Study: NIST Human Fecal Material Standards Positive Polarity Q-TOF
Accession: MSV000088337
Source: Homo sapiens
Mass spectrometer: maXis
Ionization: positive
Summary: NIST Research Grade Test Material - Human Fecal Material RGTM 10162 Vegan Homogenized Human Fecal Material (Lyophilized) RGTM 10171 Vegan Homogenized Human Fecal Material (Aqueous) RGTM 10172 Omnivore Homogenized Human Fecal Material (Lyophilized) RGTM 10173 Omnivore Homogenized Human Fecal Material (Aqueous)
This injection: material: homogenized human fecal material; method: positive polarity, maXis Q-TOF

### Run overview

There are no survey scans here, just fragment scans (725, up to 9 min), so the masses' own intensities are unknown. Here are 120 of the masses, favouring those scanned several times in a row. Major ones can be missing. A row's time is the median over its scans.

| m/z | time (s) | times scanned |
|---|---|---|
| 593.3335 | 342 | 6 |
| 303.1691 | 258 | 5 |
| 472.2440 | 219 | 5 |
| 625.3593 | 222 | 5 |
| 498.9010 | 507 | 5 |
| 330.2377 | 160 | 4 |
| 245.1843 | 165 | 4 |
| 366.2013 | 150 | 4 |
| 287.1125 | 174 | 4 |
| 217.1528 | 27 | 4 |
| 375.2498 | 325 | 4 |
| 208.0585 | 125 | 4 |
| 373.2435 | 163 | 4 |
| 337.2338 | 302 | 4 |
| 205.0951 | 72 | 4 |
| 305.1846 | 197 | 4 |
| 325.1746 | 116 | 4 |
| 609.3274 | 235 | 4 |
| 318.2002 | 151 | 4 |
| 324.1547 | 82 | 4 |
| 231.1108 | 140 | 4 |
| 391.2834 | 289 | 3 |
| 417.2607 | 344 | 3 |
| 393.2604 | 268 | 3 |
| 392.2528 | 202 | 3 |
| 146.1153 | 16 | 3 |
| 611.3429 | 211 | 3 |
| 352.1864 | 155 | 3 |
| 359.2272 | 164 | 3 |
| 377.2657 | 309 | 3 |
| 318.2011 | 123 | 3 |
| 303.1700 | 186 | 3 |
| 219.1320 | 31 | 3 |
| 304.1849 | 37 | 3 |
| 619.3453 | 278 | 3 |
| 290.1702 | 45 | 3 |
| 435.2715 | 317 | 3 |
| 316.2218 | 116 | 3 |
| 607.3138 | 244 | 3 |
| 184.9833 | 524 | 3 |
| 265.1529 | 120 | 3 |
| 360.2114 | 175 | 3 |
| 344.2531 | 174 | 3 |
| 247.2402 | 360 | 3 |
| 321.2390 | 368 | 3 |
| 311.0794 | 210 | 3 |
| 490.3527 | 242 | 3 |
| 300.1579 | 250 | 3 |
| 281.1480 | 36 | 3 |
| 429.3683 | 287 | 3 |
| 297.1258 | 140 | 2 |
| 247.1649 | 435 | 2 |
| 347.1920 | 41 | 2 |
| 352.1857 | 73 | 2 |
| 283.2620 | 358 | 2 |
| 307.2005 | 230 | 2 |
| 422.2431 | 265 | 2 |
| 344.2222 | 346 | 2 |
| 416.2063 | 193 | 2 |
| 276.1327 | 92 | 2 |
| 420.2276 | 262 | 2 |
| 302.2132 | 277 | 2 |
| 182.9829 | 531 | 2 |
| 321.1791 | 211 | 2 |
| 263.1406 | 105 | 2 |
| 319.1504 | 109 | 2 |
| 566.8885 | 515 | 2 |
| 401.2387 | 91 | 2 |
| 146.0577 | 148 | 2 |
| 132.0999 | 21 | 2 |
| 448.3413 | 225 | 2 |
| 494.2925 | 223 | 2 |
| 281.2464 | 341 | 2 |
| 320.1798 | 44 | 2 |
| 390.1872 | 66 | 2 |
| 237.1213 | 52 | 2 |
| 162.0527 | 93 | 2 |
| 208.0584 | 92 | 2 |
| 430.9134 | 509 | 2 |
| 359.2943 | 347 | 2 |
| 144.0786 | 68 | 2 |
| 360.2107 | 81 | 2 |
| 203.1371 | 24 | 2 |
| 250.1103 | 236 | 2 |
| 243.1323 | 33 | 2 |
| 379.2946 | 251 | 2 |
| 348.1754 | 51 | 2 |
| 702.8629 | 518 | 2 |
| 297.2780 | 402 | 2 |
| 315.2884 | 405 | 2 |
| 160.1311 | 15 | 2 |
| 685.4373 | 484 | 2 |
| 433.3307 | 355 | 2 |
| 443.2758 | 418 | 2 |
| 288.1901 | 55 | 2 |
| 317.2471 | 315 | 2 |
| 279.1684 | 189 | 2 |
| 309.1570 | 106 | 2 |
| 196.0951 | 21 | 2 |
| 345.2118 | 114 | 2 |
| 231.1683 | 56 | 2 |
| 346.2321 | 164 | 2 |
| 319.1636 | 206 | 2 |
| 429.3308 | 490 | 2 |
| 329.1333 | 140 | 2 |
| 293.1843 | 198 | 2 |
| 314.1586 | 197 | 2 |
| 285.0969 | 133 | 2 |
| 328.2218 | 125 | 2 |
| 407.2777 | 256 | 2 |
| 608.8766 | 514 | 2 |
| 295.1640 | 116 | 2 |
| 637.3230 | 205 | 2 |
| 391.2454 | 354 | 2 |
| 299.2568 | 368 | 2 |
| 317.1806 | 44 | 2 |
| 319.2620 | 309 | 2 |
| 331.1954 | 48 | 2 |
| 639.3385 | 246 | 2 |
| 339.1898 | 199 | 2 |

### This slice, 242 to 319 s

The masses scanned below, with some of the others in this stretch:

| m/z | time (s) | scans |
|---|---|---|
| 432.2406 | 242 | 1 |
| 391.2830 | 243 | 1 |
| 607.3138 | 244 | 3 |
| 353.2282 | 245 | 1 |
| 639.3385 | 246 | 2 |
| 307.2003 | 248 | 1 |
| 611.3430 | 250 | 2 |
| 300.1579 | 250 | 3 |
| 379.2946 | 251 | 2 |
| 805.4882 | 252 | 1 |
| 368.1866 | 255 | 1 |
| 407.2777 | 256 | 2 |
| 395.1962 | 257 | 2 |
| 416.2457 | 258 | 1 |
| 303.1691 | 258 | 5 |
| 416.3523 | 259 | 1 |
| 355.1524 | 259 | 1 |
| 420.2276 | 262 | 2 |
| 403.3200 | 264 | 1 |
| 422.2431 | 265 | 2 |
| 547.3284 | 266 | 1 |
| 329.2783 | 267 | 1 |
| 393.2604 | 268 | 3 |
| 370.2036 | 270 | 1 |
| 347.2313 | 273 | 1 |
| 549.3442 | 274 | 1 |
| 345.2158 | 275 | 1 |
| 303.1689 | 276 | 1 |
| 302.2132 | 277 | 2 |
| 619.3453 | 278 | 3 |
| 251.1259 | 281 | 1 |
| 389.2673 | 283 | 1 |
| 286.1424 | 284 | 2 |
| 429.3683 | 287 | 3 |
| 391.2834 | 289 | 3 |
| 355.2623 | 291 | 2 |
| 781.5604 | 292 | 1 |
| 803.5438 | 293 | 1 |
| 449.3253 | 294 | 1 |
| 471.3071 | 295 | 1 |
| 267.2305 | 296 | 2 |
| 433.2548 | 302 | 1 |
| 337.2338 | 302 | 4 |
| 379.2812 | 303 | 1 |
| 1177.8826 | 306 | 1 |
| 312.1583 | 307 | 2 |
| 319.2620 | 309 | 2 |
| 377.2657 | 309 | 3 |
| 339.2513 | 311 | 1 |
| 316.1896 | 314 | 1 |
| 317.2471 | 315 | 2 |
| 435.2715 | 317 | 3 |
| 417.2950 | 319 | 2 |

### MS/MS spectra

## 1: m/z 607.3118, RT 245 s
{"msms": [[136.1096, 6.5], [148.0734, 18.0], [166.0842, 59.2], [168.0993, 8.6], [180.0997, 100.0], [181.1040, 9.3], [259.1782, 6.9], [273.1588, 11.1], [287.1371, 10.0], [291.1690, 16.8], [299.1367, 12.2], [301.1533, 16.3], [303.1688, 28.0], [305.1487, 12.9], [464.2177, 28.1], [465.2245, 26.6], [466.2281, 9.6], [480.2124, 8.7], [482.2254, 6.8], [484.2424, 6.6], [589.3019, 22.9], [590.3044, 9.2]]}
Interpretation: C33H43N4O7+; most likely C33H42N4O7 as [M+H]+. No structure assigned. Class: Tetrapyrroles and derivatives.
Peaks: m/z 480.2124 C31H30NO4+ | m/z 464.2177 C31H30NO3+ | m/z 303.1688 C17H23N2O3+ | m/z 299.1367 C17H19N2O3+ | m/z 291.1690 C16H23N2O3+ | m/z 287.1371 C16H19N2O3+ | m/z 259.1782 C16H23N2O+ | m/z 180.0997 C10H14NO2+ | m/z 168.0993 C9H14NO2+ | m/z 166.0842 C9H12NO2+ | m/z 148.0734 C9H10NO+ | m/z 136.1096 C9H14N+

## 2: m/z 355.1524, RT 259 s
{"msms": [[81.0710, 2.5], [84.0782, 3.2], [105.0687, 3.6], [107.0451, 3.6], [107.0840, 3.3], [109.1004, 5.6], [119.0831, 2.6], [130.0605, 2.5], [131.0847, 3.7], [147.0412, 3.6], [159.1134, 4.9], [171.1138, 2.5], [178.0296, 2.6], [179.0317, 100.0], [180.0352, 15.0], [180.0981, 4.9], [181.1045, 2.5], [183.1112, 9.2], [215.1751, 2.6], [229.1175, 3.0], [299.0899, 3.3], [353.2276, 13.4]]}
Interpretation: C21H23O5+; most likely C21H22O5 as [M+H]+. No structure assigned. Class: Flavonoids.
Candidates for C21H22O5 [M+H]+, with the chance of each: isoxanthohumol, COc1cc(O)c(CC=C(C)C)c2c1C(=O)CC(c1ccc(O)cc1)O2, p=0.10 | 6-Methyl-8-prenylnaringenin, CC(C)=CCc1c(O)c(C)c(O)c2c1OC(c1ccc(O)cc1)CC2=O, p=0.03 | other, p=0.87
Peaks: m/z 179.0317 C9H7O4+ | m/z 109.1004 C8H13+

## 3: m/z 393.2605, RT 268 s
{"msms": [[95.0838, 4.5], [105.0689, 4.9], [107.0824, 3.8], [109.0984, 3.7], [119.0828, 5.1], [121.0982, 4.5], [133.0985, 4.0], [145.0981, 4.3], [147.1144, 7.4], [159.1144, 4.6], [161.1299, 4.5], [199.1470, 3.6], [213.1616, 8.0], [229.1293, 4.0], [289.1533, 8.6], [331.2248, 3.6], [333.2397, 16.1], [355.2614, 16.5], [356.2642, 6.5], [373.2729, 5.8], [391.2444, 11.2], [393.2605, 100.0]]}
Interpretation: Best ion formula, uncertain: C23H37O5+. This scan alone may not settle the call.

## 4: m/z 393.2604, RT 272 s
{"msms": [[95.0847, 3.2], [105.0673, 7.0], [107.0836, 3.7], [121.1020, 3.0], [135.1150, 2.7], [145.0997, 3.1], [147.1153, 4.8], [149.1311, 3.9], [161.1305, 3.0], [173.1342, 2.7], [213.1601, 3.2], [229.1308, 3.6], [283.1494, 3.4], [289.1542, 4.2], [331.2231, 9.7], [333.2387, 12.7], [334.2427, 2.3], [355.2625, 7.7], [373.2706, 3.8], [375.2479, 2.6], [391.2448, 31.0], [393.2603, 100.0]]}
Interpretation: Best ion formula, uncertain: C23H37O5+. This scan alone may not settle the call.

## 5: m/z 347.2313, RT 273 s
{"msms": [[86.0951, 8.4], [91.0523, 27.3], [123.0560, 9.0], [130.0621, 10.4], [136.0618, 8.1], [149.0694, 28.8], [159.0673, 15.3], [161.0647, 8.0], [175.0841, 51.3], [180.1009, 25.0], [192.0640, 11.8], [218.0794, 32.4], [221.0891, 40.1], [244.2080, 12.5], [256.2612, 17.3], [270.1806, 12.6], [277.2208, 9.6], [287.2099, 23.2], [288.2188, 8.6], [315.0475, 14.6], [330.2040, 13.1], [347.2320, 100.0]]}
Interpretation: C20H31N2O3+; most likely C20H30N2O3 as [M+H]+. No structure assigned.
Peaks: m/z 347.2320 C20H31N2O3+ (precursor) | m/z 330.2040 C20H28NO3+ loss of NH3 | m/z 287.2099 C18H27N2O+ loss of C2H4O2 | m/z 270.1806 C18H24NO+ loss of C2H7NO2 | m/z 221.0891 C11H13N2O3+ | m/z 218.0794 C12H12NO3+ | m/z 192.0640 C10H10NO3+ | m/z 180.1009 C10H14NO2+ | m/z 175.0841 C10H11N2O+ | m/z 149.0694 C8H9N2O+ | m/z 136.0618 C7H8N2O+• | m/z 91.0523 C7H7+ | m/z 86.0951 C5H12N+

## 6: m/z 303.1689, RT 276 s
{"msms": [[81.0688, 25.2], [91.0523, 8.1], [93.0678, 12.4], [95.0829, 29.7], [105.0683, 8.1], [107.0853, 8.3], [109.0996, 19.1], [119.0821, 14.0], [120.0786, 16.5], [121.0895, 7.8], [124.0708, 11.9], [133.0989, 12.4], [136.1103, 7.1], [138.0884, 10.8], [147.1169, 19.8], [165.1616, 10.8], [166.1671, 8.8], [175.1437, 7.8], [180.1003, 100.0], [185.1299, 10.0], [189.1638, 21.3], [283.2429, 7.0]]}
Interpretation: C17H23N2O3+; most likely C17H22N2O3 as [M+H]+. No structure assigned. This scan alone may not settle the call.
Candidates for C17H22N2O3 [M+H]+, with the chance of each: CCC1=C(C)C(=O)NC1=Cc1[nH]c(C)c(CCC(=O)O)c1C, p=0.26 | other, p=0.74
Peaks: m/z 185.1299 C14H17+ | m/z 180.1003 C10H14NO2+ | m/z 136.1103 C9H14N+ | m/z 133.0989 C10H13+ | m/z 109.0996 C8H13+ | m/z 107.0853 C8H11+ | m/z 105.0683 C8H9+ | m/z 93.0678 C7H9+ | m/z 91.0523 C7H7+ | m/z 81.0688 C6H9+

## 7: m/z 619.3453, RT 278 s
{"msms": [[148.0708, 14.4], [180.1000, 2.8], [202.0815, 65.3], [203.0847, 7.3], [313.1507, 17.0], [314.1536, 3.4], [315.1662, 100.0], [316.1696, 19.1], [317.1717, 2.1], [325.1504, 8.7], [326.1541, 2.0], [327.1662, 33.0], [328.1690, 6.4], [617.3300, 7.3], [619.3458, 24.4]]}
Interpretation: [M+Na]+ of C33H48N4O6, probably Stercobilinogen, CCC1C(=O)NC(Cc2[nH]c(Cc3[nH]c(CC4NC(=O)C(C)C4CC)c(C)c3CCC(=O)O)c(CCC(=O)O)c2C)C1C.
Candidates for C33H48N4O6 [M+Na]+, with the chance of each: Stercobilinogen, CCC1C(=O)NC(Cc2[nH]c(Cc3[nH]c(CC4NC(=O)C(C)C4CC)c(C)c3CCC(=O)O)c(CCC(=O)O)c2C)C1C, p=0.76 | other, p=0.24

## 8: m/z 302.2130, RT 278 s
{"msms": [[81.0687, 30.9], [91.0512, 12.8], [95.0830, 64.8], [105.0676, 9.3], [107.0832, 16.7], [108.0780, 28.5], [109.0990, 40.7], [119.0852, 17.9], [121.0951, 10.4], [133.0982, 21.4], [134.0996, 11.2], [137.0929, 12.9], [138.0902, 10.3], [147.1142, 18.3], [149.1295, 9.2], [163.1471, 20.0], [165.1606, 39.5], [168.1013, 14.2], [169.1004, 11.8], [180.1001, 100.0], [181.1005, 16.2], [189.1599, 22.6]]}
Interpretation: Best ion formula, uncertain: C16H32NO2S+. This scan alone may not settle the call. Much of the strong signal is not assigned to this ion.

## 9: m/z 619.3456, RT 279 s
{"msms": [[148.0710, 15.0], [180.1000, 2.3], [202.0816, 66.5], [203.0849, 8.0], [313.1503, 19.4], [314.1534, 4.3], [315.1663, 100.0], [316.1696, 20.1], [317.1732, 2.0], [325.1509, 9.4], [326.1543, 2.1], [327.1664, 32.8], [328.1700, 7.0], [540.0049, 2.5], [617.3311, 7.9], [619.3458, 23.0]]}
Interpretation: [M+Na]+ of C33H48N4O6, probably Stercobilinogen, CCC1C(=O)NC(Cc2[nH]c(Cc3[nH]c(CC4NC(=O)C(C)C4CC)c(C)c3CCC(=O)O)c(CCC(=O)O)c2C)C1C.
Candidates for C33H48N4O6 [M+Na]+, with the chance of each: Stercobilinogen, CCC1C(=O)NC(Cc2[nH]c(Cc3[nH]c(CC4NC(=O)C(C)C4CC)c(C)c3CCC(=O)O)c(CCC(=O)O)c2C)C1C, p=0.75 | other, p=0.25
Peaks: m/z 619.3458 C33H48N4NaO6+ (precursor) | m/z 202.0816 C10H13NNaO2+

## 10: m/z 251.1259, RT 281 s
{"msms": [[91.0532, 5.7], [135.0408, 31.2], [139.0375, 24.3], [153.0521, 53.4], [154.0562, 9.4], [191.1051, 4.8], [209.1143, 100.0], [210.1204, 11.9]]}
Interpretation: The ion is C14H19O4+. Possibly formed in the source.
Peaks: m/z 209.1143 C12H17O3+ loss of C2H2O | m/z 191.1051 C12H15O2+ loss of C2H4O2 | m/z 153.0521 C8H9O3+ loss of C6H10O | m/z 139.0375 C7H7O3+ | m/z 91.0532 C7H7+

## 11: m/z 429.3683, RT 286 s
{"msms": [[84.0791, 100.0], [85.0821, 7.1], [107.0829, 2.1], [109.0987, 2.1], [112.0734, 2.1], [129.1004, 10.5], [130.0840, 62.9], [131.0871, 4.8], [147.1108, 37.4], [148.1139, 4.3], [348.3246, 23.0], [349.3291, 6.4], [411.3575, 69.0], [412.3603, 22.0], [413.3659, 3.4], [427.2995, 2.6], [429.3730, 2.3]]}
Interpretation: Tentatively 6-amino-2-(12-hydroxyoctadecanoylamino)hexanoic acid, CCCCCCC(O)CCCCCCCCCCC(=O)NC(CCCCN)C(=O)O or a related isomer (C24H48N2O4, [M+H]+). Class: Carboxylic acids and derivatives.
Candidates for C24H48N2O4 [M+H]+, with the chance of each: 6-amino-2-(12-hydroxyoctadecanoylamino)hexanoic acid, CCCCCCC(O)CCCCCCCCCCC(=O)NC(CCCCN)C(=O)O, p=0.26 | CCCCCCC(O)CCCCCCCCCCC(=O)NCCCCC(N)C(=O)O (in silico), p=0.03 | other, p=0.71
Peaks: m/z 348.3246 C23H42NO+ | m/z 147.1108 C6H15N2O2+ | m/z 130.0840 C6H12NO2+ | m/z 129.1004 C6H13N2O+ | m/z 84.0791 C5H10N+

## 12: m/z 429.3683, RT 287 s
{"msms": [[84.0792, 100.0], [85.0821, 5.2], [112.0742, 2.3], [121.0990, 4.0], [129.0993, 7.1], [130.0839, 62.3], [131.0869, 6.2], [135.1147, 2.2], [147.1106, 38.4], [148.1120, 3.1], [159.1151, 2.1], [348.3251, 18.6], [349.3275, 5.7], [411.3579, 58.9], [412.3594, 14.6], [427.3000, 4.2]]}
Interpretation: Tentatively 6-amino-2-(12-hydroxyoctadecanoylamino)hexanoic acid, CCCCCCC(O)CCCCCCCCCCC(=O)NC(CCCCN)C(=O)O or a related isomer (C24H48N2O4, [M+H]+). Class: Carboxylic acids and derivatives.
Candidates for C24H48N2O4 [M+H]+, with the chance of each: 6-amino-2-(12-hydroxyoctadecanoylamino)hexanoic acid, CCCCCCC(O)CCCCCCCCCCC(=O)NC(CCCCN)C(=O)O, p=0.26 | CCCCCCC(O)CCCCCCCCCCC(=O)NCCCCC(N)C(=O)O (in silico), p=0.03 | other, p=0.71
Peaks: m/z 147.1106 C6H15N2O2+ | m/z 130.0839 C6H12NO2+ | m/z 84.0792 C5H10N+

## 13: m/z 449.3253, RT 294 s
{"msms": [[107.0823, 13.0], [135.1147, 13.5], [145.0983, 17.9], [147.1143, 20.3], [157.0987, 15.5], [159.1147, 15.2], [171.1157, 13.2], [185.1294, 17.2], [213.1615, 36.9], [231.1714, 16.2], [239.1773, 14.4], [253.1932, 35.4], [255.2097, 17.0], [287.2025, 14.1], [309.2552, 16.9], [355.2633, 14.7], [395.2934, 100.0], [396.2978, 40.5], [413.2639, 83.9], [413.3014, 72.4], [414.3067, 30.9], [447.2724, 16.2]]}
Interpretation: The ion is C27H45O5+. Class: Steroids and steroid derivatives.
Peaks: m/z 413.3014 C27H41O3+ loss of 2 H2O | m/z 255.2097 C19H27+ | m/z 239.1773 C18H23+ | m/z 231.1714 C16H23O+ | m/z 213.1615 C16H21+ | m/z 185.1294 C14H17+ | m/z 171.1157 C13H15+ | m/z 159.1147 C12H15+ | m/z 157.0987 C12H13+ | m/z 147.1143 C11H15+ | m/z 135.1147 C10H15+

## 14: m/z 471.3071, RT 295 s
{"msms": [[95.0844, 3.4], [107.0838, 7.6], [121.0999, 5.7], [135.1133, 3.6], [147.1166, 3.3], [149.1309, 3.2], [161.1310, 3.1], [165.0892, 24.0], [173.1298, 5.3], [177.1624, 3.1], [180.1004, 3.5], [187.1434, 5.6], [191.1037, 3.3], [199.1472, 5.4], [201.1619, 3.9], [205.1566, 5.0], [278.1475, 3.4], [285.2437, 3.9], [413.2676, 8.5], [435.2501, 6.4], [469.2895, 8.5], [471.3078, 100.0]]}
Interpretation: By mass alone: 161.1310 C12H17+, 149.1309 C11H17+, 121.0999 C9H13+, 107.0838 C8H11+, 95.0844 C7H11+.

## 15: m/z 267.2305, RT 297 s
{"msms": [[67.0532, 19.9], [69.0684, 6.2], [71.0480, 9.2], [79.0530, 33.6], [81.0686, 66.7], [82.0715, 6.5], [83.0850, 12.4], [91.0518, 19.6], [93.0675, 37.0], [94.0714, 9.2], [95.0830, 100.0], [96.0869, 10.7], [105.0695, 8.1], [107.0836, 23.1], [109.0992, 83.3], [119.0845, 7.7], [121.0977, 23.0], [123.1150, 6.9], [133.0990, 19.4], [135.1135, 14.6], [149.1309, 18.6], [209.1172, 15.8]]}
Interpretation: The ion is C17H31O2+.
Peaks: m/z 149.1309 C11H17+ | m/z 133.0990 C10H13+ | m/z 123.1150 C9H15+ | m/z 119.0845 C9H11+ | m/z 109.0992 C8H13+ | m/z 107.0836 C8H11+ | m/z 105.0695 C8H9+ | m/z 83.0850 C6H11+ | m/z 81.0686 C6H9+ | m/z 79.0530 C6H7+ | m/z 71.0480 C4H7O+ | m/z 69.0684 C5H9+ | m/z 67.0532 C5H7+

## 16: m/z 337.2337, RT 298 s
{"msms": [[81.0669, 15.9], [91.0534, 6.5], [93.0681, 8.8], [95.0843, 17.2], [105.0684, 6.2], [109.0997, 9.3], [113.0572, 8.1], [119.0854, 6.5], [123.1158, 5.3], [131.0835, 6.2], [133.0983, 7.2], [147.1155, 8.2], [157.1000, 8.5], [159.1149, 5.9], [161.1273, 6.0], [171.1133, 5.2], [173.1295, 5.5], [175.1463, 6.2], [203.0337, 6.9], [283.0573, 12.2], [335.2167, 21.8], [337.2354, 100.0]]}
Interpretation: Best ion formula, uncertain: C20H33O4+.

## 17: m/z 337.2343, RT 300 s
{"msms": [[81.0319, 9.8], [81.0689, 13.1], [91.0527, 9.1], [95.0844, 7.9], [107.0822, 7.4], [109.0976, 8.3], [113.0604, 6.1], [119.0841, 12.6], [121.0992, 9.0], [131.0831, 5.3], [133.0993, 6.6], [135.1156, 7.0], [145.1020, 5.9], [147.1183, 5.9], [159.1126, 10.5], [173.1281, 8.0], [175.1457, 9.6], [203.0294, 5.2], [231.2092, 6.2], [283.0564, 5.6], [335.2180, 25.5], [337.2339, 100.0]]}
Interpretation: Best ion formula, uncertain: C20H33O4+.
Peaks: m/z 337.2339 C20H33O4+ (precursor) | m/z 231.2092 C17H27+ | m/z 175.1457 C13H19+ | m/z 135.1156 C10H15+ | m/z 133.0993 C10H13+ | m/z 131.0831 C10H11+ | m/z 121.0992 C9H13+ | m/z 119.0841 C9H11+ | m/z 95.0844 C7H11+ | m/z 91.0527 C7H7+ | m/z 81.0689 C6H9+ | m/z 81.0319 C5H5O+

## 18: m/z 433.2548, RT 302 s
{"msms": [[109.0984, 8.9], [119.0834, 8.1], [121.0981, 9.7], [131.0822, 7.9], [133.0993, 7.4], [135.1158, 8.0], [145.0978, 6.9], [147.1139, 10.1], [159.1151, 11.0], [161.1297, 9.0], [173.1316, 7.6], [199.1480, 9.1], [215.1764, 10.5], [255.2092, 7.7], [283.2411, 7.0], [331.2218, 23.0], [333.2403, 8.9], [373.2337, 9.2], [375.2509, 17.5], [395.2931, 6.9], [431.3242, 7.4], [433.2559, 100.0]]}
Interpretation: By mass alone: 173.1316 C13H17+, 159.1151 C12H15+, 135.1158 C10H15+, 133.0993 C10H13+.

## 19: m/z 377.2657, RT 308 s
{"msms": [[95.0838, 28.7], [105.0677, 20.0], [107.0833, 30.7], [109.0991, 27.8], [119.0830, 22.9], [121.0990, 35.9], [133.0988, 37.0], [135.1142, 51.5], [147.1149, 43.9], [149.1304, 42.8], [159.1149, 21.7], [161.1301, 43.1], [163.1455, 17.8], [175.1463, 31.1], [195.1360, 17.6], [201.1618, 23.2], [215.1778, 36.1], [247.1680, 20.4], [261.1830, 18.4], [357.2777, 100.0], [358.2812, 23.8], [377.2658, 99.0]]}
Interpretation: Best ion formula, uncertain: C23H37O4+.
Peaks: m/z 377.2658 C23H37O4+ (precursor) | m/z 261.1830 C17H25O2+ | m/z 247.1680 C16H23O2+ | m/z 215.1778 C16H23+ | m/z 201.1618 C15H21+ | m/z 195.1360 C12H19O2+ | m/z 175.1463 C13H19+ | m/z 163.1455 C12H19+ | m/z 161.1301 C12H17+ | m/z 159.1149 C12H15+ | m/z 149.1304 C11H17+ | m/z 147.1149 C11H15+ | m/z 133.0988 C10H13+ | m/z 121.0990 C9H13+ | m/z 109.0991 C8H13+ | m/z 107.0833 C8H11+ | m/z 105.0677 C8H9+ | m/z 95.0838 C7H11+

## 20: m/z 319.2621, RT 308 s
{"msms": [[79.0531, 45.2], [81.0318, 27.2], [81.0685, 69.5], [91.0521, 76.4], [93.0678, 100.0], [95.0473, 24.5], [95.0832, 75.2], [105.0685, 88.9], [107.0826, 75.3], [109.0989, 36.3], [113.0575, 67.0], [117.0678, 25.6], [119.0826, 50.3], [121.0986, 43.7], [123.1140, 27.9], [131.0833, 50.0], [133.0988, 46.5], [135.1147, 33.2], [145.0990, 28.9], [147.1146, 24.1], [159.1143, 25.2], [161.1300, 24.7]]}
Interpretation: Tentatively the lipid FA 21:4 (C21H34O2, [M+H]+).
Peaks: m/z 161.1300 C12H17+ | m/z 159.1143 C12H15+ | m/z 147.1146 C11H15+ | m/z 145.0990 C11H13+ | m/z 135.1147 C10H15+ | m/z 133.0988 C10H13+ | m/z 131.0833 C10H11+ | m/z 117.0678 C9H9+ | m/z 113.0575 C6H9O2+ | m/z 109.0989 C8H13+ | m/z 105.0685 C8H9+ | m/z 95.0473 C6H7O+ | m/z 93.0678 C7H9+ | m/z 91.0521 C7H7+ | m/z 81.0685 C6H9+ | m/z 81.0318 C5H5O+ | m/z 79.0531 C6H7+

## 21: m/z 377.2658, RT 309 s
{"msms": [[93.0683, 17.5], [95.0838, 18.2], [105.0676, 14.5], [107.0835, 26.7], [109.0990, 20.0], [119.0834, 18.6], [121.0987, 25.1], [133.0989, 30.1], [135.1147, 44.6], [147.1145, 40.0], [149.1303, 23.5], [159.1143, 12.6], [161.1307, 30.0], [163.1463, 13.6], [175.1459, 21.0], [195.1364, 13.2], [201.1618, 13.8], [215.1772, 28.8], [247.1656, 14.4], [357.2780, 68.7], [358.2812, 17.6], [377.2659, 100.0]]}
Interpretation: Best ion formula, uncertain: C23H37O4+.
Peaks: m/z 377.2659 C23H37O4+ (precursor) | m/z 247.1656 C16H23O2+ | m/z 215.1772 C16H23+ | m/z 201.1618 C15H21+ | m/z 195.1364 C12H19O2+ | m/z 175.1459 C13H19+ | m/z 163.1463 C12H19+ | m/z 161.1307 C12H17+ | m/z 159.1143 C12H15+ | m/z 149.1303 C11H17+ | m/z 147.1145 C11H15+ | m/z 135.1147 C10H15+ | m/z 133.0989 C10H13+ | m/z 119.0834 C9H11+ | m/z 109.0990 C8H13+ | m/z 107.0835 C8H11+ | m/z 105.0676 C8H9+ | m/z 95.0838 C7H11+ | m/z 93.0683 C7H9+

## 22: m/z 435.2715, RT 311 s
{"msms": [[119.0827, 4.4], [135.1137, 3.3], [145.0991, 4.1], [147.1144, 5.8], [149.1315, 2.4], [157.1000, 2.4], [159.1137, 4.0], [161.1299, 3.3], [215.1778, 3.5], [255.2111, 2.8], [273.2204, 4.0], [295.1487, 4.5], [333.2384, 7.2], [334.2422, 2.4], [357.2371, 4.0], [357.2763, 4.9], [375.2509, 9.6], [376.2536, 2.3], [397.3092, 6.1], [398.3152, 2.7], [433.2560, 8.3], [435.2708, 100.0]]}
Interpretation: Best ion formula, uncertain: C25H39O6+. This scan alone may not settle the call.
Peaks: m/z 435.2708 C25H39O6+ (precursor) | m/z 375.2509 C23H35O4+ loss of C2H4O2 | m/z 357.2763 C24H37O2+ loss of CH2O4 | m/z 357.2371 C23H33O3+ loss of C2H6O3 | m/z 333.2384 C21H33O3+ | m/z 295.1487 C16H23O5+ | m/z 215.1778 C16H23+ | m/z 161.1299 C12H17+ | m/z 157.1000 C12H13+ | m/z 149.1315 C11H17+ | m/z 147.1144 C11H15+ | m/z 145.0991 C11H13+

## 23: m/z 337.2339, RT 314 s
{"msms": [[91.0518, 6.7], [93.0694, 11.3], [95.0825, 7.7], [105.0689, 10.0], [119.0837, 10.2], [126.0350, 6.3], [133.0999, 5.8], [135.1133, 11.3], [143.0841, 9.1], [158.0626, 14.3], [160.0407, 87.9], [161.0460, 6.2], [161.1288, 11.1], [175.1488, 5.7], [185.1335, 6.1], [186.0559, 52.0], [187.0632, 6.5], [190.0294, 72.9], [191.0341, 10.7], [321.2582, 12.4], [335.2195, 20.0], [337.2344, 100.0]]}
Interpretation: Best ion formula, uncertain: C20H33O4+. Much of the strong signal is not assigned to this ion.

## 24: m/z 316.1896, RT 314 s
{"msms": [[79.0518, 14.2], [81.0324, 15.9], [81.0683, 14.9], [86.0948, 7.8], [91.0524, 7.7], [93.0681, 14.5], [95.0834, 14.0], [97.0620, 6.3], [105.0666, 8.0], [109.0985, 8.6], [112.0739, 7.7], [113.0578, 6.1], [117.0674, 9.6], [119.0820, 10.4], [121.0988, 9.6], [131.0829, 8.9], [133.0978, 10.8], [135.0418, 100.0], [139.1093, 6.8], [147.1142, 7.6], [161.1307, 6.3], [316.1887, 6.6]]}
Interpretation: The ion is C19H26NO3+. Class: Benzodioxoles.
Peaks: m/z 316.1887 C19H26NO3+ (precursor) | m/z 161.1307 C12H17+ | m/z 147.1142 C11H15+ | m/z 139.1093 C9H15O+ | m/z 135.0418 C8H7O2+ | m/z 121.0988 C9H13+ | m/z 113.0578 C6H9O2+ | m/z 112.0739 C6H10NO+ | m/z 95.0834 C7H11+ | m/z 93.0681 C7H9+ | m/z 91.0524 C7H7+ | m/z 86.0948 C5H12N+ | m/z 81.0683 C6H9+ | m/z 81.0324 C5H5O+

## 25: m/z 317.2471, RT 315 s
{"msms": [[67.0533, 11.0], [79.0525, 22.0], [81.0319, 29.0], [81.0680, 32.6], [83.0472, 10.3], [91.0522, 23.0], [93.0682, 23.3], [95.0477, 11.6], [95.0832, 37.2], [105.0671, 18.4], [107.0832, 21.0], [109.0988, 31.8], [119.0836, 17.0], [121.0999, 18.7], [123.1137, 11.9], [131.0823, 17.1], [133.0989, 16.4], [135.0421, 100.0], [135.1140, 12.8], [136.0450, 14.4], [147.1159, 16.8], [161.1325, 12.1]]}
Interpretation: The ion is C21H33O2+. This scan alone may not settle the call.
Peaks: m/z 147.1159 C11H15+ | m/z 135.0421 C8H7O2+ | m/z 133.0989 C10H13+ | m/z 121.0999 C9H13+ | m/z 119.0836 C9H11+ | m/z 107.0832 C8H11+ | m/z 95.0477 C6H7O+ | m/z 93.0682 C7H9+ | m/z 91.0522 C7H7+ | m/z 83.0472 C5H7O+ | m/z 81.0680 C6H9+ | m/z 81.0319 C5H5O+ | m/z 79.0525 C6H7+ | m/z 67.0533 C5H7+

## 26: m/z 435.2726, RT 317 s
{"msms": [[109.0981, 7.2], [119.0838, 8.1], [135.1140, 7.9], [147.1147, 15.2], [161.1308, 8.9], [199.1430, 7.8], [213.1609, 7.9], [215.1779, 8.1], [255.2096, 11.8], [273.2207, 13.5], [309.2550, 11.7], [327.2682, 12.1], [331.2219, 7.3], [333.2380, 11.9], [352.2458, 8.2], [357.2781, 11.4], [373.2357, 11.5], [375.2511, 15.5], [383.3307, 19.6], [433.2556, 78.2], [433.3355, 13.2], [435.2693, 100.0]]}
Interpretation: Best ion formula, uncertain: C25H39O6+.

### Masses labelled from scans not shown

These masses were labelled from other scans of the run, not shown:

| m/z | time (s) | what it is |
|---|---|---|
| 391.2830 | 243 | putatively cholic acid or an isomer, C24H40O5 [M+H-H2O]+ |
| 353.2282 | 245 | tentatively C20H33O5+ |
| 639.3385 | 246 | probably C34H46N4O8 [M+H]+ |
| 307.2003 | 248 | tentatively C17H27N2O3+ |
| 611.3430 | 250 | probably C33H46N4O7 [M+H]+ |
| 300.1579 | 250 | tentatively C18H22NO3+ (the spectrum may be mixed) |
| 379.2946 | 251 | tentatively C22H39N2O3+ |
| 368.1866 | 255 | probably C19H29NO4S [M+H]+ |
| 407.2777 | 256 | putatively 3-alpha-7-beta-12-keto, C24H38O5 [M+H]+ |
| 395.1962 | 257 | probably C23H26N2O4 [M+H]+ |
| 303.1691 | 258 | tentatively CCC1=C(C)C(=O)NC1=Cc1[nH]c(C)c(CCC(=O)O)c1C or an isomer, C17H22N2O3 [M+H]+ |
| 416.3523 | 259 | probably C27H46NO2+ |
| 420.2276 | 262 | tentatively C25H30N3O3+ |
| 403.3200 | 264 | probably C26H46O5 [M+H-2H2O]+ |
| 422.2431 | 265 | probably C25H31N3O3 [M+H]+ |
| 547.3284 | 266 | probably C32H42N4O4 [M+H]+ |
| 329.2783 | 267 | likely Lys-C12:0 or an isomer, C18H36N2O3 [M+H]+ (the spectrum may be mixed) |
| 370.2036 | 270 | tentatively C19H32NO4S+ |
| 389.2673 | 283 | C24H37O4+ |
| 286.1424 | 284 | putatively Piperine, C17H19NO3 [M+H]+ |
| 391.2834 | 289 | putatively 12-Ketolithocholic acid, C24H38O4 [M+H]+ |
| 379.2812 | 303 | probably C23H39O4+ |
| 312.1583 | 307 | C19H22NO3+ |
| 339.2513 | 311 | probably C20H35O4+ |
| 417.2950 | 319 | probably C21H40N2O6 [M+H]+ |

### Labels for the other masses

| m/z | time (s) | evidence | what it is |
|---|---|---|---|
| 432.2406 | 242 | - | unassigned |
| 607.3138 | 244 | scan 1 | probably C33H42N4O7 [M+H]+ |
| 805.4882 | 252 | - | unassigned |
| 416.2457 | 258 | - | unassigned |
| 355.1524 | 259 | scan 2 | probably C21H22O5 [M+H]+ |
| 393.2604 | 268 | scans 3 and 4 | tentatively C23H37O5+ |
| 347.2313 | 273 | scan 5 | probably C20H30N2O3 [M+H]+ |
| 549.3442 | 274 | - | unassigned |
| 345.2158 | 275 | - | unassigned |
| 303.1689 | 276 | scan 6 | probably C17H22N2O3 [M+H]+ |
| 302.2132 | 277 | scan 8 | tentatively C16H32NO2S+ (the spectrum may be mixed) |
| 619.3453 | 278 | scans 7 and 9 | likely Stercobilinogen, C33H48N4O6 [M+Na]+ |
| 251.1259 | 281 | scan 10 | C14H19O4+ |
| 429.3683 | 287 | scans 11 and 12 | tentatively 6-amino-2-(12-hydroxyoctadecanoylamino)hexanoic acid or an isomer, C24H48N2O4 [M+H]+ |
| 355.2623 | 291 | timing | probably [M+H-2H2O]+ of the molecule that gives 391.2834 (putatively 12-Ketolithocholic acid) |
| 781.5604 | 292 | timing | probably [2M+H]+ of the molecule that gives 391.2834 (putatively 12-Ketolithocholic acid) |
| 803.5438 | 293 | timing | probably [2M+Na]+ of the molecule that gives 391.2834 (putatively 12-Ketolithocholic acid) |
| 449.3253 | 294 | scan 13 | C27H45O5+ |
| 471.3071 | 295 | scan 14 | unassigned |
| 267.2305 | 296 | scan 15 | C17H31O2+ |
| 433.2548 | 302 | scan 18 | unassigned |
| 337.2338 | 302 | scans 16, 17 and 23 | tentatively C20H33O4+ |
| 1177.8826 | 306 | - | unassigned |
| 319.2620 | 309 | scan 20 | tentatively FA 21:4, C21H34O2 [M+H]+ |
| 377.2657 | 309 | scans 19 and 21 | tentatively C23H37O4+ |
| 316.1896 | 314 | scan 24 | C19H26NO3+ |
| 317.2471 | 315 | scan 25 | probably C21H33O2+ |
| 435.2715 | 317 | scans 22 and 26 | tentatively C25H39O6+ |

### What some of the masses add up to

- At 289 s, 4 masses probably come from one molecule, putatively 12-Ketolithocholic acid (C24H38O4): 391.2834 [M+H]+, 355.2623 [M+H-2H2O]+, 781.5604 [2M+H]+ and 803.5438 [2M+Na]+.